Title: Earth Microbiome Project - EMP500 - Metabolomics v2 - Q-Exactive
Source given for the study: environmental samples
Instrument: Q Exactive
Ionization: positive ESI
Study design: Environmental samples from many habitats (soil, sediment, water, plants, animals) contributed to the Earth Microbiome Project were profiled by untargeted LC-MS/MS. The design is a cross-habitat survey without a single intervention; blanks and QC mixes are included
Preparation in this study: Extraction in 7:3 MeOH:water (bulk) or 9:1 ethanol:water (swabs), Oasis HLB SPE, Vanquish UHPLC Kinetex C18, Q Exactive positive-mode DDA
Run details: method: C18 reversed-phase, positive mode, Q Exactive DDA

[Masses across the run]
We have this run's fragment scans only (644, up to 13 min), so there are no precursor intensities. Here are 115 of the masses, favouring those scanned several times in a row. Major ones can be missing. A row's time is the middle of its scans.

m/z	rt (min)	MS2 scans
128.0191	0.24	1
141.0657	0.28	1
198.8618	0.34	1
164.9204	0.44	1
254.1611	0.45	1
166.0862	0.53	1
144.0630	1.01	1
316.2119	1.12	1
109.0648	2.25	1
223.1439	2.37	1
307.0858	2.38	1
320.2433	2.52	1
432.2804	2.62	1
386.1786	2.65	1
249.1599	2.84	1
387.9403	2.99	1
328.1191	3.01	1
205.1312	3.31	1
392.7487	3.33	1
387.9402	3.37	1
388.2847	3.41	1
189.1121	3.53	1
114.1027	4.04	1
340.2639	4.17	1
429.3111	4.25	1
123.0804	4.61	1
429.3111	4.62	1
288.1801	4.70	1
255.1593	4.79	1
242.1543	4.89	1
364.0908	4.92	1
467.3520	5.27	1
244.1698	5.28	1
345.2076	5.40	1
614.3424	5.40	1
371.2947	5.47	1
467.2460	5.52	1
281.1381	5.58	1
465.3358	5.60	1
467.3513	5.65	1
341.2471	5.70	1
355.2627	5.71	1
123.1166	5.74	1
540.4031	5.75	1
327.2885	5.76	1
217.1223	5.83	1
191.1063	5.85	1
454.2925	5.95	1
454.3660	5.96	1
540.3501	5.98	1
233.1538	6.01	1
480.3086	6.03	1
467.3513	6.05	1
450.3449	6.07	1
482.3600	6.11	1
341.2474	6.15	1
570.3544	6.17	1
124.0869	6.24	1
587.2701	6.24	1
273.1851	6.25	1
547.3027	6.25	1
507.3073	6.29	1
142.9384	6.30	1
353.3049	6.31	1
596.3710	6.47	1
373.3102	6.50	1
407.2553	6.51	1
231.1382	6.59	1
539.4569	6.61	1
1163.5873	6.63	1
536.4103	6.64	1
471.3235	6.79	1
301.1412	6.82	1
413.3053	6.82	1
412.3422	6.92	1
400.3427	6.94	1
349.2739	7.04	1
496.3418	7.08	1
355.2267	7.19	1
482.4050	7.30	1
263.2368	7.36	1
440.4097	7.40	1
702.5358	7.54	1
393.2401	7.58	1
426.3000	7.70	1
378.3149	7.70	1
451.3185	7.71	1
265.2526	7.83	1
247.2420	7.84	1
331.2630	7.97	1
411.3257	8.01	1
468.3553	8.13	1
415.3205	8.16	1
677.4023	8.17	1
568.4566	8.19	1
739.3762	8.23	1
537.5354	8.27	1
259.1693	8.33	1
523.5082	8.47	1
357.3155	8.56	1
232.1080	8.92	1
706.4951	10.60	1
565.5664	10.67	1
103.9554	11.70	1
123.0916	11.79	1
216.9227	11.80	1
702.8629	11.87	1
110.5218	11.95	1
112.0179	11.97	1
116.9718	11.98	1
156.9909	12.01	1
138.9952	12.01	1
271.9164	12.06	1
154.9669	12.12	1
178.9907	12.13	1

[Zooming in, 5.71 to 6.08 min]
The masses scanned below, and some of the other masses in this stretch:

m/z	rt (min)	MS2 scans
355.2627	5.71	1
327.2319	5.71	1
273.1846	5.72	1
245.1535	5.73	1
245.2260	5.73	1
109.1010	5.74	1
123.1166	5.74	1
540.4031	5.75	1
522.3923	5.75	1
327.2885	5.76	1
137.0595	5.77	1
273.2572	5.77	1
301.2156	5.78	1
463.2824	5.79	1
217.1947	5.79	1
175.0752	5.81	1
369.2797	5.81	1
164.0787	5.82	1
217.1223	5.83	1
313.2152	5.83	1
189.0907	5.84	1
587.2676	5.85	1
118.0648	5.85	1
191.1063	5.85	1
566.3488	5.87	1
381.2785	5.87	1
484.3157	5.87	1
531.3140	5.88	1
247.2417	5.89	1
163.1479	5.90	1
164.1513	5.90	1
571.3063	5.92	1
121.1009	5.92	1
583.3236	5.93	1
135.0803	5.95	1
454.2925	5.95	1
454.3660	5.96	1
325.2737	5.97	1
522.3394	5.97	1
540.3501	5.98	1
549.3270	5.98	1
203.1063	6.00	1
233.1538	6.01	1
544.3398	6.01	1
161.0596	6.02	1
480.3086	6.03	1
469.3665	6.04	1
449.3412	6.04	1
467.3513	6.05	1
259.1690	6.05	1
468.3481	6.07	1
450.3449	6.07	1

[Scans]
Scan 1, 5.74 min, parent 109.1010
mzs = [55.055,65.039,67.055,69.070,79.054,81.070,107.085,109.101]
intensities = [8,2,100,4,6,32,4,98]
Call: Ion formula C8H13+; adduct and structure open.
Peak formulas, by exact mass:
  55.055 C4H7+ (C4H6 lost)
  67.055 C5H7+ (C3H6 lost)
  69.070 C5H9+ (C3H4 lost)
  79.054 C6H7+ (C2H6 lost)
  81.070 C6H9+ (C2H4 lost)
  109.101 precursor

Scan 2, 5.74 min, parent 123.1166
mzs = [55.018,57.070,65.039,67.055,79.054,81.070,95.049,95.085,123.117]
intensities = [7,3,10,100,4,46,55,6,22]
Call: Ion formula C9H15+; adduct and structure open.
Peak formulas, by exact mass:
  65.039 C5H5+ (C4H10 lost)
  67.055 C5H7+ (C4H8 lost)
  81.070 C6H9+ (C3H6 lost)
  95.085 C7H11+ (C2H4 lost)
  123.117 precursor

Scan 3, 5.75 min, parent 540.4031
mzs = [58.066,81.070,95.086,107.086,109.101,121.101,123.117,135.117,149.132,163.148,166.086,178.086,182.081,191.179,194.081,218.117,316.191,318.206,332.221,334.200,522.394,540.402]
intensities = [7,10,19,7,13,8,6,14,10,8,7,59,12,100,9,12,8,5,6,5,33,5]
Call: Level 4: C34H54NO4+.
Peak formulas, by exact mass:
  58.066 C3H8N+
  81.070 C6H9+
  95.086 C7H11+
  107.086 C8H11+
  109.101 C8H13+
  121.101 C9H13+
  123.117 C9H15+
  135.117 C10H15+
  149.132 C11H17+
  163.148 C12H19+
  166.086 C9H12NO2+
  178.086 C10H12NO2+
  182.081 C9H12NO3+
  191.179 C14H23+
  194.081 C10H12NO3+
  218.117 C13H16NO2+
  316.191 C19H26NO3+
  318.206 C19H28NO3+
  332.221 C20H30NO3+
  522.394 C34H52NO3+ (H2O lost)
  540.402 precursor

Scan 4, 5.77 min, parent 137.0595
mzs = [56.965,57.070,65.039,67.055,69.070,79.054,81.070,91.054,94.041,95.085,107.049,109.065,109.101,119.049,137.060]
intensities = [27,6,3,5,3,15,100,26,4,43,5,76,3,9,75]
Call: Ion formula C8H9O2+; adduct and structure open.
Peak formulas, by exact mass:
  67.055 C5H7+ (C3H2O2 lost)
  79.054 C6H7+ (C2H2O2 lost)
  81.070 C6H9+ (C2O2 lost)
  91.054 C7H7+ (CH2O2 lost)
  107.049 C7H7O+ (CH2O lost)
  109.065 C7H9O+ (CO lost)
  119.049 C8H7O+ (H2O lost)
  137.060 precursor

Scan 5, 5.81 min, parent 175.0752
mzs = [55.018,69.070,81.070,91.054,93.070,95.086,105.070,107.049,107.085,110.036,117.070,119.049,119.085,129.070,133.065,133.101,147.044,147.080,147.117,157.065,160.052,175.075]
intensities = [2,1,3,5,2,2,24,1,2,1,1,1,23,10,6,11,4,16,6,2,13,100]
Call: Ion formula C11H11O2+; adduct and structure open.
Peak formulas, by exact mass:
  55.018 C3H3O+
  91.054 C7H7+ (C4H4O2 lost)
  93.070 C7H9+ (C4H2O2 lost)
  105.070 C8H9+ (C3H2O2 lost)
  107.049 C7H7O+ (C4H4O lost)
  117.070 C9H9+ (C2H2O2 lost)
  119.049 C8H7O+ (C3H4O lost)
  119.085 C9H11+ (C2O2 lost)
  129.070 C10H9+ (CH2O2 lost)
  133.065 C9H9O+ (C2H2O lost)
  147.044 C9H7O2+ (C2H4 lost)
  147.080 C10H11O+ (CO lost)
  157.065 C11H9O+ (H2O lost)
  160.052 C10H8O2+•
  175.075 precursor

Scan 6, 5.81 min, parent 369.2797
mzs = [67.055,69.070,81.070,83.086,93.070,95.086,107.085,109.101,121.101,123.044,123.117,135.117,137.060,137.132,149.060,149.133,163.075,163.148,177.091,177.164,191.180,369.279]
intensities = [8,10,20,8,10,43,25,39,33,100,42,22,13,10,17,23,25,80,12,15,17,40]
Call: Tentative composition C25H37O2+.
Peak formulas, by exact mass:
  67.055 C5H7+
  69.070 C5H9+
  81.070 C6H9+
  83.086 C6H11+
  93.070 C7H9+
  95.086 C7H11+
  107.085 C8H11+
  109.101 C8H13+
  121.101 C9H13+
  123.044 C7H7O2+
  123.117 C9H15+
  135.117 C10H15+
  137.060 C8H9O2+
  137.132 C10H17+
  149.060 C9H9O2+
  149.133 C11H17+
  163.075 C10H11O2+
  163.148 C12H19+
  177.091 C11H13O2+
  177.164 C13H21+
  191.180 C14H23+
  369.279 precursor

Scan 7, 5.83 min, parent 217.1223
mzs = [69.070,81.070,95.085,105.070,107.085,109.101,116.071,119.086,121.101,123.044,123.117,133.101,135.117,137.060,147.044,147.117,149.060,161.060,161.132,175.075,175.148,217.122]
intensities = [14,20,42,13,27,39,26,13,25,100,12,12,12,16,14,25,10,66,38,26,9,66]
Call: Ion formula C14H17O2+; adduct and structure open.
Peak formulas, by exact mass:
  69.070 C5H9+
  81.070 C6H9+
  95.085 C7H11+
  105.070 C8H9+
  107.085 C8H11+
  109.101 C8H13+
  119.086 C9H11+ (C5H6O2 lost)
  121.101 C9H13+ (C5H4O2 lost)
  123.044 C7H7O2+ (C7H10 lost)
  133.101 C10H13+ (C4H4O2 lost)
  135.117 C10H15+ (C4H2O2 lost)
  137.060 C8H9O2+ (C6H8 lost)
  147.044 C9H7O2+ (C5H10 lost)
  147.117 C11H15+ (C3H2O2 lost)
  149.060 C9H9O2+ (C5H8 lost)
  161.060 C10H9O2+ (C4H8 lost)
  161.132 C12H17+ (C2O2 lost)
  175.075 C11H11O2+ (C3H6 lost)
  217.122 precursor

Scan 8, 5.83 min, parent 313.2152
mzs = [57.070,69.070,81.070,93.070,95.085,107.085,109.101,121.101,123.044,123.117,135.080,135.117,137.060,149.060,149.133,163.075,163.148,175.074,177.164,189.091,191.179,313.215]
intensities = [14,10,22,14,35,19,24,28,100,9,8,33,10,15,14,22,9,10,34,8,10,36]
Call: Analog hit: 4-hydroxy-3-[(2E,6E)-4-hydroxy-3,7,11-trimethyldodeca-2,6,10-trienyl]benzoic acid | CC(C)=CCCC(C)=CCC(O)C(C)=CCc1cc(C(=O)O)ccc1O | [M+H-H2O]+ | delta -27.9949 | -CO. (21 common, 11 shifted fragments) Ion formula C21H29O2+. The formula is firmer than the structure.
Peak formulas, by exact mass:
  69.070 C5H9+
  81.070 C6H9+
  93.070 C7H9+
  95.085 C7H11+
  107.085 C8H11+
  109.101 C8H13+
  121.101 C9H13+
  123.044 C7H7O2+
  123.117 C9H15+
  135.117 C10H15+
  137.060 C8H9O2+
  149.060 C9H9O2+
  149.133 C11H17+
  163.075 C10H11O2+
  163.148 C12H19+
  177.164 C13H21+
  189.091 C12H13O2+
  191.179 C14H23+
  313.215 precursor

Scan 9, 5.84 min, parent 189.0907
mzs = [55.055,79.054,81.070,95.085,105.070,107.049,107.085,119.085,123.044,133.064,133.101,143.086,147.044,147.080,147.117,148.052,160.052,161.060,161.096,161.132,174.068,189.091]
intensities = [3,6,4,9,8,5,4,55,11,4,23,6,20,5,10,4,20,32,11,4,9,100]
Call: Tentative composition C12H13O2+.
Peak formulas, by exact mass:
  55.055 C4H7+
  79.054 C6H7+
  81.070 C6H9+
  105.070 C8H9+ (C4H4O2 lost)
  107.049 C7H7O+ (C5H6O lost)
  107.085 C8H11+ (C4H2O2 lost)
  119.085 C9H11+ (C3H2O2 lost)
  123.044 C7H7O2+ (C5H6 lost)
  133.064 C9H9O+ (C3H4O lost)
  133.101 C10H13+ (C2O2 lost)
  143.086 C11H11+ (CH2O2 lost)
  147.044 C9H7O2+ (C3H6 lost)
  147.080 C10H11O+ (C2H2O lost)
  160.052 C10H8O2+•
  161.060 C10H9O2+ (C2H4 lost)
  161.096 C11H13O+ (CO lost)
  174.068 C11H10O2+•
  189.091 precursor

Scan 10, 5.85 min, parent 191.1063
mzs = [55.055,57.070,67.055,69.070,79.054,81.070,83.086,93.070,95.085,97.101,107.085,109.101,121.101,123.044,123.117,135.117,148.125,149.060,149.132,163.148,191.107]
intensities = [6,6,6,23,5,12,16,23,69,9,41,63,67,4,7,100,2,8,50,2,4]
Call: C12H15O2+; most likely C12H14O2 as [M+H]+. No structure assigned.
Peak formulas, by exact mass:
  55.055 C4H7+
  57.070 C4H9+
  67.055 C5H7+
  69.070 C5H9+
  79.054 C6H7+
  81.070 C6H9+
  83.086 C6H11+
  93.070 C7H9+ (C5H6O2 lost)
  95.085 C7H11+ (C5H4O2 lost)
  107.085 C8H11+ (C4H4O2 lost)
  109.101 C8H13+ (C4H2O2 lost)
  121.101 C9H13+ (C3H2O2 lost)
  135.117 C10H15+ (C2O2 lost)
  149.060 C9H9O2+ (C3H6 lost)
  191.107 precursor

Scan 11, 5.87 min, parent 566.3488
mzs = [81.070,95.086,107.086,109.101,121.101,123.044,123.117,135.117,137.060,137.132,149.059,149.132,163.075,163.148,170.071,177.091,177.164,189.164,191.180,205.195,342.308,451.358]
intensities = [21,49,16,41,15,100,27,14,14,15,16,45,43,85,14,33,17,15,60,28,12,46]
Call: C31H52NO6S+; most likely C31H48O6S as [M+NH4]+. No structure assigned. This ion alone may not settle the call.
Peak formulas, by exact mass:
  81.070 C6H9+
  95.086 C7H11+
  107.086 C8H11+
  109.101 C8H13+
  121.101 C9H13+
  123.044 C7H7O2+
  123.117 C9H15+
  135.117 C10H15+
  137.060 C8H9O2+
  137.132 C10H17+
  149.059 C9H9O2+
  149.132 C11H17+
  163.075 C10H11O2+
  163.148 C12H19+
  177.091 C11H13O2+
  177.164 C13H21+
  189.164 C14H21+
  191.180 C14H23+
  205.195 C15H25+

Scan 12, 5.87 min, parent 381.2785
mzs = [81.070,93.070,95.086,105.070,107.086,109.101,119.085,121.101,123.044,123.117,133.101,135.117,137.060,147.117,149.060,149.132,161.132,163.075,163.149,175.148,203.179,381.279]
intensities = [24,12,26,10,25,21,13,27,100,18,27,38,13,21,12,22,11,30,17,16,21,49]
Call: Ion formula C26H37O2+; adduct and structure open. Likely class: Prenol lipids.
Peak formulas, by exact mass:
  81.070 C6H9+
  93.070 C7H9+
  95.086 C7H11+
  105.070 C8H9+
  107.086 C8H11+
  109.101 C8H13+
  119.085 C9H11+
  121.101 C9H13+
  123.044 C7H7O2+
  123.117 C9H15+
  133.101 C10H13+
  135.117 C10H15+
  137.060 C8H9O2+
  147.117 C11H15+
  149.060 C9H9O2+
  149.132 C11H17+
  161.132 C12H17+
  163.075 C10H11O2+
  163.149 C12H19+
  175.148 C13H19+
  203.179 C15H23+
  381.279 precursor

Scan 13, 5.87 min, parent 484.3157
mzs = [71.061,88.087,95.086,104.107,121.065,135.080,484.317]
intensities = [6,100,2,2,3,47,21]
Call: Fragments with one fitting formula: 135.080 C9H11O+, 88.087 C3H10N3+, 71.061 C3H7N2+. Formula: undetermined. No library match.

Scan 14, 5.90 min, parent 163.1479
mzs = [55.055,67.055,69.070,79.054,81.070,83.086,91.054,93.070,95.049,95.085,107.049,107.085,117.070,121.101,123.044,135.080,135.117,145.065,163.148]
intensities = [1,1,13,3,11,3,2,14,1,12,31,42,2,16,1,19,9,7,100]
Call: Ion formula C12H19+; adduct and structure open.
Peak formulas, by exact mass:
  69.070 C5H9+ (C7H10 lost)
  79.054 C6H7+ (C6H12 lost)
  81.070 C6H9+ (C6H10 lost)
  83.086 C6H11+ (C6H8 lost)
  91.054 C7H7+ (C5H12 lost)
  93.070 C7H9+ (C5H10 lost)
  95.085 C7H11+ (C5H8 lost)
  107.085 C8H11+ (C4H8 lost)
  121.101 C9H13+ (C3H6 lost)
  135.117 C10H15+ (C2H4 lost)
  163.148 precursor

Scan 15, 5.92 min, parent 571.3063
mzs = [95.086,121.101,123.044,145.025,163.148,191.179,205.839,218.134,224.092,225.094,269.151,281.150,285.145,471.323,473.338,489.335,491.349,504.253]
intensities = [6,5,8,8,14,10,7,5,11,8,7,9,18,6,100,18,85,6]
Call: Comes out with scan 11, and the two masses fit one molecule, C31H48O6S, as [M+NH4]+ there and [M+Na]+ here. The ion is then C31H48NaO6S+.
Peak formulas, by exact mass:
  95.086 C7H11+
  121.101 C9H13+
  123.044 C7H7O2+
  145.025 C7H6NaO2+
  163.148 C12H19+
  191.179 C14H23+
  225.094 C12H17O2S+
  269.151 C16H22NaO2+
  281.150 C17H22NaO2+
  285.145 C16H22NaO3+
  473.338 C31H46NaO2+ (H2O4S lost)
  489.335 C31H46NaO3+ (H2O3S lost)
  491.349 C31H48NaO3+ (SO3 lost)
Candidates for C31H48O6S [M+Na]+, with the chance of each:
  0.19 halisulfate 1, CC(=CCc1cc(O)ccc1O)CCCC(C)C(CC1C(C)=CCC2C(C)(C)CCCC12C)OS(=O)(=O)O
  0.81 other

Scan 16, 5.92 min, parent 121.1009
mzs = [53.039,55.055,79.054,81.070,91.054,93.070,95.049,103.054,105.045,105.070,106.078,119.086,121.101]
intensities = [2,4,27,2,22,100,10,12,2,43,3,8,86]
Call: Ion formula C9H13+; adduct and structure open. May be an in-source fragment.
Peak formulas, by exact mass:
  55.055 C4H7+ (C5H6 lost)
  79.054 C6H7+ (C3H6 lost)
  91.054 C7H7+ (C2H6 lost)
  93.070 C7H9+ (C2H4 lost)
  105.070 C8H9+ (CH4 lost)
  121.101 precursor

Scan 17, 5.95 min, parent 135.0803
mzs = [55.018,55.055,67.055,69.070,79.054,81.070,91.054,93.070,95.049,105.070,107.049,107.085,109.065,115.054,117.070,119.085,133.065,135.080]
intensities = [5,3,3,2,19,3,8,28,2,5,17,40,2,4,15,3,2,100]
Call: Ion formula C9H11O+; adduct and structure open.
Peak formulas, by exact mass:
  55.018 C3H3O+ (C6H8 lost)
  55.055 C4H7+ (C5H4O lost)
  67.055 C5H7+ (C4H4O lost)
  69.070 C5H9+ (C4H2O lost)
  79.054 C6H7+ (C3H4O lost)
  81.070 C6H9+ (C3H2O lost)
  91.054 C7H7+ (C2H4O lost)
  93.070 C7H9+ (C2H2O lost)
  95.049 C6H7O+ (C3H4 lost)
  105.070 C8H9+ (CH2O lost)
  107.049 C7H7O+ (C2H4 lost)
  107.085 C8H11+ (CO lost)
  109.065 C7H9O+ (C2H2 lost)
  117.070 C9H9+ (H2O lost)
  135.080 precursor

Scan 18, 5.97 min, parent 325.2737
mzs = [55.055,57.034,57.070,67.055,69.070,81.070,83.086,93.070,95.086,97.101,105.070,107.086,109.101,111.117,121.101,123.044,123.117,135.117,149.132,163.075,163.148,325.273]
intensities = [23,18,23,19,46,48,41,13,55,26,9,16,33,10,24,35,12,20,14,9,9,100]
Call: Ion formula C20H37O3+; adduct and structure open. Likely class: Glycerolipids.
Peak formulas, by exact mass:
  55.055 C4H7+
  57.034 C3H5O+
  57.070 C4H9+
  67.055 C5H7+
  69.070 C5H9+
  81.070 C6H9+
  83.086 C6H11+
  93.070 C7H9+
  95.086 C7H11+
  97.101 C7H13+
  105.070 C8H9+
  107.086 C8H11+
  109.101 C8H13+
  111.117 C8H15+
  121.101 C9H13+
  123.044 C7H7O2+
  123.117 C9H15+
  135.117 C10H15+
  149.132 C11H17+
  163.148 C12H19+
  325.273 precursor

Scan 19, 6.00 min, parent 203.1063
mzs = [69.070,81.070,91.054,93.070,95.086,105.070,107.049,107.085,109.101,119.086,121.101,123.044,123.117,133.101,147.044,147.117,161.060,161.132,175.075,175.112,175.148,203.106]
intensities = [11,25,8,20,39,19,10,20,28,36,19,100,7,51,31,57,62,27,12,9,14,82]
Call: Tentative composition C13H15O2+.
Peak formulas, by exact mass:
  69.070 C5H9+
  81.070 C6H9+
  91.054 C7H7+
  93.070 C7H9+
  95.086 C7H11+
  105.070 C8H9+ (C5H6O2 lost)
  107.049 C7H7O+ (C6H8O lost)
  107.085 C8H11+ (C5H4O2 lost)
  119.086 C9H11+ (C4H4O2 lost)
  121.101 C9H13+ (C4H2O2 lost)
  123.044 C7H7O2+ (C6H8 lost)
  133.101 C10H13+ (C3H2O2 lost)
  147.044 C9H7O2+ (C4H8 lost)
  147.117 C11H15+ (C2O2 lost)
  161.060 C10H9O2+ (C3H6 lost)
  175.075 C11H11O2+ (C2H4 lost)
  175.112 C12H15O+ (CO lost)
  203.106 precursor

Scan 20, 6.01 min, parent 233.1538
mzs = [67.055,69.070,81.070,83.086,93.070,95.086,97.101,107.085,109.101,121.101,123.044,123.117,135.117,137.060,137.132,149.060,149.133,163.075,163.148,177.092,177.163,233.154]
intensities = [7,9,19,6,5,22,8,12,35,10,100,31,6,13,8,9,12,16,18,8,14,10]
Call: Ion formula C15H21O2+; adduct and structure open.
Peak formulas, by exact mass:
  67.055 C5H7+
  69.070 C5H9+
  81.070 C6H9+
  83.086 C6H11+
  93.070 C7H9+
  95.086 C7H11+
  97.101 C7H13+
  107.085 C8H11+
  109.101 C8H13+
  121.101 C9H13+
  123.044 C7H7O2+
  123.117 C9H15+
  135.117 C10H15+ (C5H6O2 lost)
  137.060 C8H9O2+ (C7H12 lost)
  137.132 C10H17+ (C5H4O2 lost)
  149.060 C9H9O2+ (C6H12 lost)
  149.133 C11H17+ (C4H4O2 lost)
  163.075 C10H11O2+ (C5H10 lost)
  163.148 C12H19+ (C3H2O2 lost)
  177.092 C11H13O2+ (C4H8 lost)
  177.163 C13H21+ (C2O2 lost)
  233.154 precursor
Candidates for C15H20O2 [M+H]+, with the chance of each:
  0.24 CCCC=CC=CCCc1cc(O)cc(O)c1
  0.05 2-methyl-2-(3-methylbut-2-enyl)-3,4-dihydrochromen-6-ol, CC(C)=CCC1(C)CCc2cc(O)ccc2O1
  0.03 2-(4-methylpent-3-enyl)-3,4-dihydro-2H-chromen-6-ol, CC(C)=CCCC1CCc2cc(O)ccc2O1
  0.68 other

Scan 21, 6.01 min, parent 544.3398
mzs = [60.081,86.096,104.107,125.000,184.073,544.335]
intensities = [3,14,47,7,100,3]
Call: Lipid: LPC 20:4 (C28H50NO7P, [M+H]+). Double-bond position and branching are not determined.
Peak formulas, by exact mass:
  86.096 C5H12N+
  104.107 C5H14NO+
  125.000 C2H6O4P+
  184.073 C5H15NO4P+
  544.335 precursor

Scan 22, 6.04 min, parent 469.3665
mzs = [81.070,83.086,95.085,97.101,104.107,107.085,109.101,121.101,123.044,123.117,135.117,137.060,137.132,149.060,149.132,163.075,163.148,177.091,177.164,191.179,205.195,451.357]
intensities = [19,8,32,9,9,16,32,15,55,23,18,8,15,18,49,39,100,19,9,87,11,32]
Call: Level 3: related to the [M+H-H2O]+ ion of Allobetulin, CC1(C)CCC23CCC4(C)C(CCC5C6(C)CCC(O)C(C)(C)C6CCC54C)C2C1OC3, with +CO2 (+43.9898 Da). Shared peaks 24, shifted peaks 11. Ion formula C31H49O3+. Probably a carboxyl group added; the site is not known. Treat the relationship as a lead only.
Peak formulas, by exact mass:
  81.070 C6H9+
  83.086 C6H11+
  95.085 C7H11+
  97.101 C7H13+
  107.085 C8H11+
  109.101 C8H13+
  121.101 C9H13+
  123.044 C7H7O2+
  123.117 C9H15+
  135.117 C10H15+
  137.060 C8H9O2+
  137.132 C10H17+
  149.060 C9H9O2+
  149.132 C11H17+
  163.075 C10H11O2+
  163.148 C12H19+
  177.091 C11H13O2+
  177.164 C13H21+
  191.179 C14H23+
  205.195 C15H25+
  451.357 C31H47O2+ (H2O lost)

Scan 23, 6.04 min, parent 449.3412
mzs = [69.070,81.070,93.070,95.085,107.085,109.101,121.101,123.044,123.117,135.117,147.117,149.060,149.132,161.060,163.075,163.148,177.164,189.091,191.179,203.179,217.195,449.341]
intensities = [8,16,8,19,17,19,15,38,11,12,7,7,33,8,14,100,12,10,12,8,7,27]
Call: Tentative composition C31H45O2+. Likely class: Prenol lipids.
Peak formulas, by exact mass:
  69.070 C5H9+
  81.070 C6H9+
  93.070 C7H9+
  95.085 C7H11+
  107.085 C8H11+
  109.101 C8H13+
  121.101 C9H13+
  123.044 C7H7O2+
  123.117 C9H15+
  135.117 C10H15+
  147.117 C11H15+
  149.060 C9H9O2+
  149.132 C11H17+
  161.060 C10H9O2+
  163.075 C10H11O2+
  163.148 C12H19+
  177.164 C13H21+
  189.091 C12H13O2+
  191.179 C14H23+
  203.179 C15H23+
  217.195 C16H25+
  449.341 precursor

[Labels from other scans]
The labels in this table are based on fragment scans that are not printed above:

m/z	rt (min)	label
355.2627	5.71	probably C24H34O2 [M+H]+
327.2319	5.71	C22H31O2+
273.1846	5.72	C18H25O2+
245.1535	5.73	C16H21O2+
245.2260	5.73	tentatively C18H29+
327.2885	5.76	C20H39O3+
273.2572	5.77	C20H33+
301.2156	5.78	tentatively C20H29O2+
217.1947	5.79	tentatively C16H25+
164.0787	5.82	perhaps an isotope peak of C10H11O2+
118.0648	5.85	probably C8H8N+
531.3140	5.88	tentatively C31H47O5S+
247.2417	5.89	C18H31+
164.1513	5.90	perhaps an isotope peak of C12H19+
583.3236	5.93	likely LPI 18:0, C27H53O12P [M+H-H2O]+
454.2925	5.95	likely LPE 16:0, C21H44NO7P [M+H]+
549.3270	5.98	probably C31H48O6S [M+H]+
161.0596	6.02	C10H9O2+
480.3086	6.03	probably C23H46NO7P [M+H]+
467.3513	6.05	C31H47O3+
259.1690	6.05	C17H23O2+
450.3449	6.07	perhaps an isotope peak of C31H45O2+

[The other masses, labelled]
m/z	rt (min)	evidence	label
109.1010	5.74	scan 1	C8H13+
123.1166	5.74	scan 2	C9H15+
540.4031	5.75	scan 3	C34H54NO4+
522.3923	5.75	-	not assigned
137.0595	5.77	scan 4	C8H9O2+
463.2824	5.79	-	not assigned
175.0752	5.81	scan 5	C11H11O2+
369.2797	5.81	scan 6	tentatively C25H37O2+
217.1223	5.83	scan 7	C14H17O2+
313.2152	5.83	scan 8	C21H29O2+
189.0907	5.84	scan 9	tentatively C12H13O2+
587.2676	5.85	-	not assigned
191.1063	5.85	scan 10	probably C12H14O2 [M+H]+
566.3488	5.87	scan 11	probably C31H48O6S [M+NH4]+
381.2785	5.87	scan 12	C26H37O2+
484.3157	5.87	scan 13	not assigned
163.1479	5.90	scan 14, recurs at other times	C12H19+ (perhaps background, or a peak's tail)
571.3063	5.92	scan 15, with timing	probably [M+Na]+ of the molecule that gives 566.3488 (C31H48O6S)
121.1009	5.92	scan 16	C9H13+
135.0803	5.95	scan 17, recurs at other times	C9H11O+ (perhaps background, or a peak's tail)
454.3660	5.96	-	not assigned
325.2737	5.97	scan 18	C20H37O3+
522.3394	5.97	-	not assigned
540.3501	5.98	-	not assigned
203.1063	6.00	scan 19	tentatively C13H15O2+
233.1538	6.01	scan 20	C15H21O2+
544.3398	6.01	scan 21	LPC 20:4, C28H50NO7P [M+H]+
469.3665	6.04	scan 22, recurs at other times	C31H49O3+ (perhaps background, or a peak's tail)
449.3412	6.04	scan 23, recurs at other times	tentatively C31H45O2+ (perhaps background, or a peak's tail)
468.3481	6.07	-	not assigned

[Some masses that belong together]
- At 5.87 min, 2 masses probably come from one molecule, C31H48O6S: 566.3488 [M+NH4]+ and 571.3063 [M+Na]+.